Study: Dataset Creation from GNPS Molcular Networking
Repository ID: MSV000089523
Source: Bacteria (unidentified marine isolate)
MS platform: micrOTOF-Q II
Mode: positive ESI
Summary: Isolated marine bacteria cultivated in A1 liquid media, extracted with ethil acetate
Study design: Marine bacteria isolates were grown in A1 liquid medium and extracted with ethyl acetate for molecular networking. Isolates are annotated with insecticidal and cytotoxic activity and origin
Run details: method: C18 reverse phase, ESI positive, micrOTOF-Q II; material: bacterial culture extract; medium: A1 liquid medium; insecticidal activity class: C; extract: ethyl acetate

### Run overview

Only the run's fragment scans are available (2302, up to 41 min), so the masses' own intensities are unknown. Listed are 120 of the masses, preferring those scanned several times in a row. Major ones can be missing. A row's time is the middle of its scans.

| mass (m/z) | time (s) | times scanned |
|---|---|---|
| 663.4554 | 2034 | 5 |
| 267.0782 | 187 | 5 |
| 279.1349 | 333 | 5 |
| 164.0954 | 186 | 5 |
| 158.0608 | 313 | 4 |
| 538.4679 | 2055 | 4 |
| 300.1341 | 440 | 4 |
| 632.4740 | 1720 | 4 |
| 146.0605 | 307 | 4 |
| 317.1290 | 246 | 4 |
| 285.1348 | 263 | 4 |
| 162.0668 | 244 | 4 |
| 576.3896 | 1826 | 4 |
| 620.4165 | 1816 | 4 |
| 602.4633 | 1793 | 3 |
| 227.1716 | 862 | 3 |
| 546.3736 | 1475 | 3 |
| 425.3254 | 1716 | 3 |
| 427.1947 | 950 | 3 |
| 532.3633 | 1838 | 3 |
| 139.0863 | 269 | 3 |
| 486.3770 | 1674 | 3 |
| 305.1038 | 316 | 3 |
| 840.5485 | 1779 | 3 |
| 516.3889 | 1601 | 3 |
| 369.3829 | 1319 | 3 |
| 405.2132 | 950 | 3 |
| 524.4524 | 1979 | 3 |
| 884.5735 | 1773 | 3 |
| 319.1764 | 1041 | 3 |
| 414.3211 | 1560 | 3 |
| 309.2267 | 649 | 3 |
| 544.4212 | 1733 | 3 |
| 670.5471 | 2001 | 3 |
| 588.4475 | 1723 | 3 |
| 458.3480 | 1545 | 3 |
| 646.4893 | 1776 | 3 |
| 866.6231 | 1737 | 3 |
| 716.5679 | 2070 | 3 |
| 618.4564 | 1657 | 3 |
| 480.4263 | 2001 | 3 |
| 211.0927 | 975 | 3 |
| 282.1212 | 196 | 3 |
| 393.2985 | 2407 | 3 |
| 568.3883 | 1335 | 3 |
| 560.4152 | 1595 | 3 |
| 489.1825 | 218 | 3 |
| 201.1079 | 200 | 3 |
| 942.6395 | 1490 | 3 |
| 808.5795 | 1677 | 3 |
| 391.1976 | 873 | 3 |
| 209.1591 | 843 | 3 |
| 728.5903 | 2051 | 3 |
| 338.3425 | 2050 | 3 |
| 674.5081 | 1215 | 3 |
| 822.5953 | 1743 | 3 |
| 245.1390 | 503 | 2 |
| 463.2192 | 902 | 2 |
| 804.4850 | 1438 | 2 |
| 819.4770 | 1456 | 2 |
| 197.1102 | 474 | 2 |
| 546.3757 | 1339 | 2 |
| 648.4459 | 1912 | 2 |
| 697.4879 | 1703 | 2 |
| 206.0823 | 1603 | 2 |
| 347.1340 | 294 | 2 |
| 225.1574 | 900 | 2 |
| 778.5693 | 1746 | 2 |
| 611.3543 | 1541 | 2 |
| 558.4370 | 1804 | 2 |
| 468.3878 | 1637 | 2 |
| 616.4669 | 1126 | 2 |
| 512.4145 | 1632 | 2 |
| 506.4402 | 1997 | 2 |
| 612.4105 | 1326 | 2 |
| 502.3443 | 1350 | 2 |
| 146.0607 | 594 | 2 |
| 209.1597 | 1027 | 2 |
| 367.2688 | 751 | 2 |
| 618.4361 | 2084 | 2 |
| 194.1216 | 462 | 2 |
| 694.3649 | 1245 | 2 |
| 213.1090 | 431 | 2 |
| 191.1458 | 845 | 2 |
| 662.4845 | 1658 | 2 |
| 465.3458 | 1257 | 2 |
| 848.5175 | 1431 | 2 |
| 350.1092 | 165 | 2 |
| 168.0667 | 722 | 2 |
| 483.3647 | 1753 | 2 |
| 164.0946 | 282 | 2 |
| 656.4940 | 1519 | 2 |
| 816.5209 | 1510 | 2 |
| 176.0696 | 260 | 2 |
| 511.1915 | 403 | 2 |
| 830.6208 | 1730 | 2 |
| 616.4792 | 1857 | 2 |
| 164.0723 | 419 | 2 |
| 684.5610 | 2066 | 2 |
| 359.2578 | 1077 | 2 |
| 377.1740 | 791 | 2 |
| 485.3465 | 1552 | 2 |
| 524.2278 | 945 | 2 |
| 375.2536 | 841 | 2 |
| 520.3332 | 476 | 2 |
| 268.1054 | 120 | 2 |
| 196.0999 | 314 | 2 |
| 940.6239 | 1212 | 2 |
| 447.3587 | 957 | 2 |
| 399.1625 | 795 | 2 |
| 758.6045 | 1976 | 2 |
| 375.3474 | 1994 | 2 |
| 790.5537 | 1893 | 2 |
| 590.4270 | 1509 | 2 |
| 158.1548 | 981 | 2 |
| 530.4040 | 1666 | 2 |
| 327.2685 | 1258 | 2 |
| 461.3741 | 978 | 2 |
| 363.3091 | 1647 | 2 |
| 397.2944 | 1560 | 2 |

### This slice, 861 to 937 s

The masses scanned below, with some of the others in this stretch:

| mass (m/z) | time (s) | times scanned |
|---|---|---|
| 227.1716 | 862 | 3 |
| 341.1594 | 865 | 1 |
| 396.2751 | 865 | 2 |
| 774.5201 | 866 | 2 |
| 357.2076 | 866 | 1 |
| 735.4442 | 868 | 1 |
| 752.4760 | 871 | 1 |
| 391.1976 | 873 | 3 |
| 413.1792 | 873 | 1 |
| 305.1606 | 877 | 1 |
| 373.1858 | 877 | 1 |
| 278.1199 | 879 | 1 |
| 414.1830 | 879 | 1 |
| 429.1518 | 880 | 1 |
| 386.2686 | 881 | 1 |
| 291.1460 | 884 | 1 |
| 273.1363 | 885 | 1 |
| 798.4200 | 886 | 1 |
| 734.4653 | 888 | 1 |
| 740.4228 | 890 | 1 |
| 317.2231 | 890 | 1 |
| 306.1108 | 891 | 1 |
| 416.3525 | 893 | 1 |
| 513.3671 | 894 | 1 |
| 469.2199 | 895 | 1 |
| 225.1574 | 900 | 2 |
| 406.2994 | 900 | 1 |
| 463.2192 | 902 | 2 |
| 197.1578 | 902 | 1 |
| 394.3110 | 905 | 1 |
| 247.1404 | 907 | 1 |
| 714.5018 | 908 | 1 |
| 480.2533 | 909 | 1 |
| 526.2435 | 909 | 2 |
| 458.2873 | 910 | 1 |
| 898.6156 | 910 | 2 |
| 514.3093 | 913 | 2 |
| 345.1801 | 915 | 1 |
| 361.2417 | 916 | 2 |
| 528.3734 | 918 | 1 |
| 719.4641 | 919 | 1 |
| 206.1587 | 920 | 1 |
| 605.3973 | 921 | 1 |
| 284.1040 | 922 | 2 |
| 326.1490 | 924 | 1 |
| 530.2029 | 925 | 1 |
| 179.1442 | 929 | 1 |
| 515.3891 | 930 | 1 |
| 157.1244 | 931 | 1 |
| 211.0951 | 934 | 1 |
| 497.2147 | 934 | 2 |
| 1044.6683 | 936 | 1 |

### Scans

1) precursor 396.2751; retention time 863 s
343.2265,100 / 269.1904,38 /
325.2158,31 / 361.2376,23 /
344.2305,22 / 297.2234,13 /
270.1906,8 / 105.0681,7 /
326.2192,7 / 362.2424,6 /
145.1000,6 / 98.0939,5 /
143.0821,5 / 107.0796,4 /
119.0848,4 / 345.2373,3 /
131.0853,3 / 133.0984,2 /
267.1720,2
Ion C22H38NO5+, likely [M+NH4]+ of C22H34O5; structure open. Confidence 0.91. Likely class: Steroids and steroid derivatives.
Structure candidates for C22H34O5 [M+NH4]+, most likely first: 14% CC(C(=O)O)C1CCC2C3C(O)CC4CC(=O)CCC4(C)C3CC(O)C12C (in silico) | 12% CC(C(=O)O)C1CCC2C3C(=O)CC4CC(O)CCC4(C)C3C(O)CC12C | 74% something else
Annotated peaks: 105.0681 = C8H9+ | 145.1000 = C11H13+ | 269.1904 = C19H25O+ | 297.2234 = C21H29O+ | 325.2158 = C22H29O2+ | 343.2265 = C22H31O3+ (2 H2O + NH3 lost) | 361.2376 = C22H33O4+ (H2O + NH3 lost)

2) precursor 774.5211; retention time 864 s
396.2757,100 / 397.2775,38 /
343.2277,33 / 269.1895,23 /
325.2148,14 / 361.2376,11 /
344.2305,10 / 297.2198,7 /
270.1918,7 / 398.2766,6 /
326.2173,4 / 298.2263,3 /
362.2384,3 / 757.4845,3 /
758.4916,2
Appears at about the same time as scan 1, and the two masses fit one molecule, C22H34O5, as [M+NH4]+ there and [2M+NH4]+ here. The ion is then C44H72NO10+.
Annotated peaks: 269.1895 = C19H25O+ | 297.2198 = C21H29O+ | 325.2148 = C22H29O2+ | 361.2376 = C22H33O4+ | 396.2757 = C22H38NO5+ | 398.2766 = C18H40NO8+

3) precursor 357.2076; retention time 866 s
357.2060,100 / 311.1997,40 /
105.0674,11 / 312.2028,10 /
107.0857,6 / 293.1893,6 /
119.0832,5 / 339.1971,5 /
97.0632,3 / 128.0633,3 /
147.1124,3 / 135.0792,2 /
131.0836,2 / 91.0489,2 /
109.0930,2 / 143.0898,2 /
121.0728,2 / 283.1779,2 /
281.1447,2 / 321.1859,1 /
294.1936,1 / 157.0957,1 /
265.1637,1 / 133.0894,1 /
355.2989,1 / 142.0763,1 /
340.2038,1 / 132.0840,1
Tentative composition C22H29O4+. Confidence 0.69.
Annotated peaks: 97.0632 = C6H9O+ | 107.0857 = C8H11+ | 119.0832 = C9H11+ | 131.0836 = C10H11+ | 135.0792 = C9H11O+ | 293.1893 = C21H25O+ (CH2O2 + H2O lost) | 311.1997 = C21H27O2+ (CH2O2 lost) | 339.1971 = C22H27O3+ (H2O lost) | 357.2060 = precursor

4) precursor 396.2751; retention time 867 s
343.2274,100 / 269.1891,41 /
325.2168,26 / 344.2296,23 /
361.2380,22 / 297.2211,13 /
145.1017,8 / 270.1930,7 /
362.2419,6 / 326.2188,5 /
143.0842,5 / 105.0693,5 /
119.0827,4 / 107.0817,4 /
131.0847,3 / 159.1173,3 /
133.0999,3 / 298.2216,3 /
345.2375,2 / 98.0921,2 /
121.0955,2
Ion C22H38NO5+, likely [M+NH4]+ of C22H34O5; structure open. Confidence 0.92. Likely class: Steroids and steroid derivatives.
Structure candidates for C22H34O5 [M+NH4]+, most likely first: 14% CC(C(=O)O)C1CCC2C3C(O)CC4CC(=O)CCC4(C)C3CC(O)C12C (in silico) | 12% CC(C(=O)O)C1CCC2C3C(=O)CC4CC(O)CCC4(C)C3C(O)CC12C | 74% something else
Annotated peaks: 105.0693 = C8H9+ | 143.0842 = C11H11+ | 145.1017 = C11H13+ | 269.1891 = C19H25O+ | 297.2211 = C21H29O+ | 325.2168 = C22H29O2+ | 343.2274 = C22H31O3+ (2 H2O + NH3 lost) | 361.2380 = C22H33O4+ (H2O + NH3 lost)

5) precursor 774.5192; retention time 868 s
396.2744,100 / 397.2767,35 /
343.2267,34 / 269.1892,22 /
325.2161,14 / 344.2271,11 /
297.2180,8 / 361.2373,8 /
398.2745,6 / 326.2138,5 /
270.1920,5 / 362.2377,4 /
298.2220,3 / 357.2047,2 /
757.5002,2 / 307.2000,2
Comes out with scan 1, and the two masses fit one molecule, C22H34O5, as [M+NH4]+ there and [2M+NH4]+ here. So this ion is probably C44H72NO10+.
Annotated peaks: 269.1892 = C19H25O+ | 297.2180 = C21H29O+ | 325.2161 = C22H29O2+ | 343.2267 = C22H31O3+ | 361.2373 = C22H33O4+ | 396.2744 = C22H38NO5+ | 398.2745 = C18H40NO8+

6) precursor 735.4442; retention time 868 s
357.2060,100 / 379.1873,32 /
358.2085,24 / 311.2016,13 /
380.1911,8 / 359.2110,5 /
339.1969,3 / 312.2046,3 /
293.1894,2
Formula: undetermined. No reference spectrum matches.

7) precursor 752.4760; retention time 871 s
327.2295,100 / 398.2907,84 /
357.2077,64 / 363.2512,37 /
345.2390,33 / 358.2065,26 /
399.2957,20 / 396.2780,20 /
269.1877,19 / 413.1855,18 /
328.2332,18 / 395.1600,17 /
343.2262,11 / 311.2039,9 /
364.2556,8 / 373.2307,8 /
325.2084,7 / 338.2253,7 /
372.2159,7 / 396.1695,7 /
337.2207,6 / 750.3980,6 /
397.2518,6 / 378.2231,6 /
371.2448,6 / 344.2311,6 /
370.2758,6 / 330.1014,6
Tentative formulas, best first: C37H71NO12P+ 0.10. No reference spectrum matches.

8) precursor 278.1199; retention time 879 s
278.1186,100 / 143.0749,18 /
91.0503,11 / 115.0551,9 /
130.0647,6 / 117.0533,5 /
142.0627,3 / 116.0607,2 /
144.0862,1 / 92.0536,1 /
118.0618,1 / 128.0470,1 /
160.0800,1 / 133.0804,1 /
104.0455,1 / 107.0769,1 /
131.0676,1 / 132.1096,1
Tentative composition C18H16NO2+.

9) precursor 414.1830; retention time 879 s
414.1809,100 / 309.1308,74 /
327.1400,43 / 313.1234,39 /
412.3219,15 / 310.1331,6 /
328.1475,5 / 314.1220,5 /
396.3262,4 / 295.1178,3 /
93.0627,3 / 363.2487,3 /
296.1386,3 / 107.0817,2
Tentative formulas, best first: C25H24N3O3+ 0.12; C22H28N3O3S+ 0.12. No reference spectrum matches.

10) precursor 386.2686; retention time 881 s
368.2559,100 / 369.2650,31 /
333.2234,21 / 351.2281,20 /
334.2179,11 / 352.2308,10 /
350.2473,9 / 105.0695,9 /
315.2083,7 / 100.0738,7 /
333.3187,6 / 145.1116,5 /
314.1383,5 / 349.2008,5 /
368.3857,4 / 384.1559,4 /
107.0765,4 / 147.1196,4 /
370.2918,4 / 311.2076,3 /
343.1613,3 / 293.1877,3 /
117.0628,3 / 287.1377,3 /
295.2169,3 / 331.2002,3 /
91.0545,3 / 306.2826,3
Ion C24H36NO3+; neutral C24H35NO3, RDBE 8; structure open.
Annotated peaks: 100.0738 = C5H10NO+ | 105.0695 = C8H9+ | 315.2083 = C24H27+ | 333.2234 = C24H29O+ (2 H2O + NH3 lost) | 334.2179 = C23H28NO+ | 350.2473 = C24H32NO+ (2 H2O lost) | 351.2281 = C24H31O2+ (H2O + NH3 lost) | 368.2559 = C24H34NO2+ (H2O lost)

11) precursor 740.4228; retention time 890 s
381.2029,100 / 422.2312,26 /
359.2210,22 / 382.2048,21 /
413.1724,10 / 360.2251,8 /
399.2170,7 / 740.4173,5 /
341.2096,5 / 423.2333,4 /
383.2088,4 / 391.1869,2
Tentative composition C38H62NO13+. Confidence 0.60.
Annotated peaks: 341.2096 = C22H29O3+ | 359.2210 = C22H31O4+ | 381.2029 = C24H29O4+ | 740.4173 = precursor

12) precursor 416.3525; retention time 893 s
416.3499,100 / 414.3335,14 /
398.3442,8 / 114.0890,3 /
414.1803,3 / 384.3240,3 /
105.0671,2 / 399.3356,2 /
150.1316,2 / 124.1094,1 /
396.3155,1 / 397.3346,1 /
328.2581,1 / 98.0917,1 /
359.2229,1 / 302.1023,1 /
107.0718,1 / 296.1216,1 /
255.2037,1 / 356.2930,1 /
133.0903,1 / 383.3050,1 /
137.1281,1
Tentative composition C27H46NO2+.

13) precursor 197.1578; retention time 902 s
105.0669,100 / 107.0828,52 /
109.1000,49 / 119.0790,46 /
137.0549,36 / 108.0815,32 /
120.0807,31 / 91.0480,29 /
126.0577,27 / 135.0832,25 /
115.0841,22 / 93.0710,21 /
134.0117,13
Formula: undetermined. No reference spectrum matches.

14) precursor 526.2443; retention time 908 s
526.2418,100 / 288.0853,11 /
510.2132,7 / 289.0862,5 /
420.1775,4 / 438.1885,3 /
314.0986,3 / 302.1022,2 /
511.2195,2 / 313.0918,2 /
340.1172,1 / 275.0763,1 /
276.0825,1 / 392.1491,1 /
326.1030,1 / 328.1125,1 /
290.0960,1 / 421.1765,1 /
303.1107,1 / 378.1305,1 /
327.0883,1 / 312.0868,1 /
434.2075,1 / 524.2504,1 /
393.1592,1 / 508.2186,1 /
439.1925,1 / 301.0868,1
Tentative formulas, best first: C29H36NO8+ 0.31. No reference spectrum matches.

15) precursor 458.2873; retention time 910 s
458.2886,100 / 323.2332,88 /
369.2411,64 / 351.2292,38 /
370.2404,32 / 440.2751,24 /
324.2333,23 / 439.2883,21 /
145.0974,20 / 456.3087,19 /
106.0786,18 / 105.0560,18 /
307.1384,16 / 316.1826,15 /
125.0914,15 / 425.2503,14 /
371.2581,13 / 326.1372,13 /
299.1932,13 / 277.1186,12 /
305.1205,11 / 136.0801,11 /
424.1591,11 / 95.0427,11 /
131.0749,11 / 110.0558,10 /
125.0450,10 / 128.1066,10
Losses from the precursor: H2O to 440.2751. Tentative formulas, best first: C22H40N3O7+ 0.43. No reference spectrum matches.

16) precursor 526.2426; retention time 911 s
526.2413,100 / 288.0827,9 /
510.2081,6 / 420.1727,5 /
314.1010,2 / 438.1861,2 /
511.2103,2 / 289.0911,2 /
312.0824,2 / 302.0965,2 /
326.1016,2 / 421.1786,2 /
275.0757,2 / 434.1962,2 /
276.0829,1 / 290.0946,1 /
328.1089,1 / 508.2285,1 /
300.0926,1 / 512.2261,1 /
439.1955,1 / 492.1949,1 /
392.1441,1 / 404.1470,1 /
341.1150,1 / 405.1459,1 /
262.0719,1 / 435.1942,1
Losses from the precursor: H2O to 508.2285. Tentative formulas, best first: C27H37NNaO8+ 0.48. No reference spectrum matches.

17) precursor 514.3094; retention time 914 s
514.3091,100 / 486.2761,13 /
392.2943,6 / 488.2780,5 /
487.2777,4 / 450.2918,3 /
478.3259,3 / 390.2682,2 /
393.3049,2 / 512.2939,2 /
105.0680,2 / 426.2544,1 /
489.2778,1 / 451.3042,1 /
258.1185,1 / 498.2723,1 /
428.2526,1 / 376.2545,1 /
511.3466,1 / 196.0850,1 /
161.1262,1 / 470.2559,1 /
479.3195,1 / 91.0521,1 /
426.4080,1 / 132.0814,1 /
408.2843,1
Losses from the precursor: C2H4 to 486.2761, HCl to 478.3259, CH2O2 + H2O to 450.2918. Formula: undetermined. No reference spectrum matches.

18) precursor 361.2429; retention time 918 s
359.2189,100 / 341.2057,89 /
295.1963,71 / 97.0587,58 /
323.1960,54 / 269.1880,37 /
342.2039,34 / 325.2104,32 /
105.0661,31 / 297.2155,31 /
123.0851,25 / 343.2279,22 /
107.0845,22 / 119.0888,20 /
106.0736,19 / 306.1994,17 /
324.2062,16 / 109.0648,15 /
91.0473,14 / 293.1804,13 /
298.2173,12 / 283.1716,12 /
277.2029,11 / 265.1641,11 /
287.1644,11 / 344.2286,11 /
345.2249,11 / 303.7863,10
Losses from the precursor: H2O to 343.2279, C5H8 to 293.1804. Formula: undetermined. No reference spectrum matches.

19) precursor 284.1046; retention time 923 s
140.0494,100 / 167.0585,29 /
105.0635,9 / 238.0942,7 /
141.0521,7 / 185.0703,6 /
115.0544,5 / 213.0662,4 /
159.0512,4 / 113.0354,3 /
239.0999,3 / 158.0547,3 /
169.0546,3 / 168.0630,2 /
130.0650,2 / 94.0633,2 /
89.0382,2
Tentatively 2-(9H-pyrido[3,4-b]indole-3-carbonylamino)propanoic acid, CC(NC(=O)c1cc2c(cn1)[nH]c1ccccc12)C(=O)O (C15H13N3O3, [M+H]+). Confidence 0.57.
Structure candidates for C15H13N3O3 [M+H]+, most likely first: 57% 2-(9H-pyrido[3,4-b]indole-3-carbonylamino)propanoic acid, CC(NC(=O)c1cc2c(cn1)[nH]c1ccccc12)C(=O)O | 5% CC(NC(=O)c1nccc2c1[nH]c1ccccc12)C(=O)O (in silico) | 38% something else
Annotated peaks: 115.0544 = C9H7+ (C6H7N3O3 lost) | 140.0494 = C10H6N+ (C5H8N2O3 lost) | 167.0585 = C11H7N2+ (C4H7NO3 lost) | 185.0703 = C11H9N2O+ (C4H5NO2 lost) | 213.0662 = C12H9N2O2+ (C3H5NO lost) | 238.0942 = C14H12N3O+ (CH2O2 lost)

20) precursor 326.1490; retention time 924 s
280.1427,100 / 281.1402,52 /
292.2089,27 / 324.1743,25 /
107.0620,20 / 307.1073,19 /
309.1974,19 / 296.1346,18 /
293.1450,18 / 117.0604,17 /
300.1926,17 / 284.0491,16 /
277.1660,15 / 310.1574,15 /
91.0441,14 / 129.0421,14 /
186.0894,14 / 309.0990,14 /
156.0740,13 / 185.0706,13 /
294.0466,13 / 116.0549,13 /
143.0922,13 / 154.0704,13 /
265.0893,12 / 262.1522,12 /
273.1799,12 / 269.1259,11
Losses from the precursor: CH2O to 296.1346, CH2O2 to 280.1427. Formula: undetermined. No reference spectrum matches.

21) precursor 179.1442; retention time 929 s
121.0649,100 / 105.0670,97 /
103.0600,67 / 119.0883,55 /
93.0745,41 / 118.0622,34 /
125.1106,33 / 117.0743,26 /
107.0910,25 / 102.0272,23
Tentative composition C12H19O+. Some main peaks are unassigned, so the spectrum may be mixed.

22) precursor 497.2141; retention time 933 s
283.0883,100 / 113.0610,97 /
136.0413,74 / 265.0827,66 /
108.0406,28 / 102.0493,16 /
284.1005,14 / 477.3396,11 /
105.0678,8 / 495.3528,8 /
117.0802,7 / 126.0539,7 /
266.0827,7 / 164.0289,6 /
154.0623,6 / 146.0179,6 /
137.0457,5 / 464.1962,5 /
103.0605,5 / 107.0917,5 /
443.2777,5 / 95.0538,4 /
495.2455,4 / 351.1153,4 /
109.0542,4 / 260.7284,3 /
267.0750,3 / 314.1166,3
Tentative composition C23H33N2O10+. Confidence 0.56.
Annotated peaks: 105.0678 = C8H9+ | 113.0610 = C6H9O2+ | 126.0539 = C6H8NO2+

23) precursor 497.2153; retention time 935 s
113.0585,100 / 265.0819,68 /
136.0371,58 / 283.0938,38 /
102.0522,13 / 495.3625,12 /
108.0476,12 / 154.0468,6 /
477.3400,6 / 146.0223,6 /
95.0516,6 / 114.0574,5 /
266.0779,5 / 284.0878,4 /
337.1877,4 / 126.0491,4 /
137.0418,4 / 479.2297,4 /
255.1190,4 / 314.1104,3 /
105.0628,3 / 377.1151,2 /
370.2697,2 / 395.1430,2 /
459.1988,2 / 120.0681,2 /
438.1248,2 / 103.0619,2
Tentative composition C23H33N2O10+. Confidence 0.56.
Annotated peaks: 113.0585 = C6H9O2+ | 136.0371 = C7H6NO2+ | 266.0779 = C16H12NO3+ | 283.0938 = C12H15N2O6+

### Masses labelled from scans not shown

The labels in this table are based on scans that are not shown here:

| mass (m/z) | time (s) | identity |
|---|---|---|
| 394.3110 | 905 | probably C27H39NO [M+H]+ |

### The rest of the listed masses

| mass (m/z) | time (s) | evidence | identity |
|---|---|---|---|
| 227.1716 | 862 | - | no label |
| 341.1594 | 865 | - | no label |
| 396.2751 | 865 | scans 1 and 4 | probably C22H34O5 [M+NH4]+ |
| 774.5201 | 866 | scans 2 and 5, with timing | probably [2M+NH4]+ of the molecule that gives 396.2751 (C22H34O5) |
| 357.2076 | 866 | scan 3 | tentatively C22H29O4+ |
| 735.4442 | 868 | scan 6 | no label |
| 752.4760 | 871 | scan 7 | no label |
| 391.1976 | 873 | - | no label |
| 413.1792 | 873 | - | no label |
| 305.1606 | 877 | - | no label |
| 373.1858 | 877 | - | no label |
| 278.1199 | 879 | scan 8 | tentatively C18H16NO2+ |
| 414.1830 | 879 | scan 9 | no label |
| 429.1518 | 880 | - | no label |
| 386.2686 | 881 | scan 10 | C24H36NO3+ |
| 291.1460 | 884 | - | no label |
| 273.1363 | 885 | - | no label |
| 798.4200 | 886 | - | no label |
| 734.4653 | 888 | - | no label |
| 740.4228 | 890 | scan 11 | tentatively C38H62NO13+ |
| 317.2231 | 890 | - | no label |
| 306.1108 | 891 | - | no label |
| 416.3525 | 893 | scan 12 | tentatively C27H46NO2+ |
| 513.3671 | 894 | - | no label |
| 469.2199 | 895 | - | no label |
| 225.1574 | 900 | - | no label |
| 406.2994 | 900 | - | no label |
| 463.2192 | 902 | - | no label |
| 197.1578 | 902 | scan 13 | no label |
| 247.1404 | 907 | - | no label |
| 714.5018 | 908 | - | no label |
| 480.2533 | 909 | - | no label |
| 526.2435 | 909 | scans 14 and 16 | no label |
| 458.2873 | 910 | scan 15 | no label |
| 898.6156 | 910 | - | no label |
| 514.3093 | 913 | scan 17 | no label |
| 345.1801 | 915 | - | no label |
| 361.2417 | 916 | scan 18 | no label |
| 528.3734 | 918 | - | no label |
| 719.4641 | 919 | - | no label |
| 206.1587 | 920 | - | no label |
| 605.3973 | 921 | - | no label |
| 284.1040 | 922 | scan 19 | tentatively 2-(9H-pyrido[3,4-b]indole-3-carbonylamino)propanoic acid, C15H13N3O3 [M+H]+ |
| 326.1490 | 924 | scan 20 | no label |
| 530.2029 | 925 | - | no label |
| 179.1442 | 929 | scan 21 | tentatively C12H19O+ (the spectrum may be mixed) |
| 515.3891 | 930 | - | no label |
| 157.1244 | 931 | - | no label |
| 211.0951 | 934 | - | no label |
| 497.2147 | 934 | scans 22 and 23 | tentatively C23H33N2O10+ |
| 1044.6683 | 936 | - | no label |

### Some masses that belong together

- At 865 s, 2 masses probably come from one molecule, C22H34O5: 396.2751 [M+NH4]+ and 774.5201 [2M+NH4]+.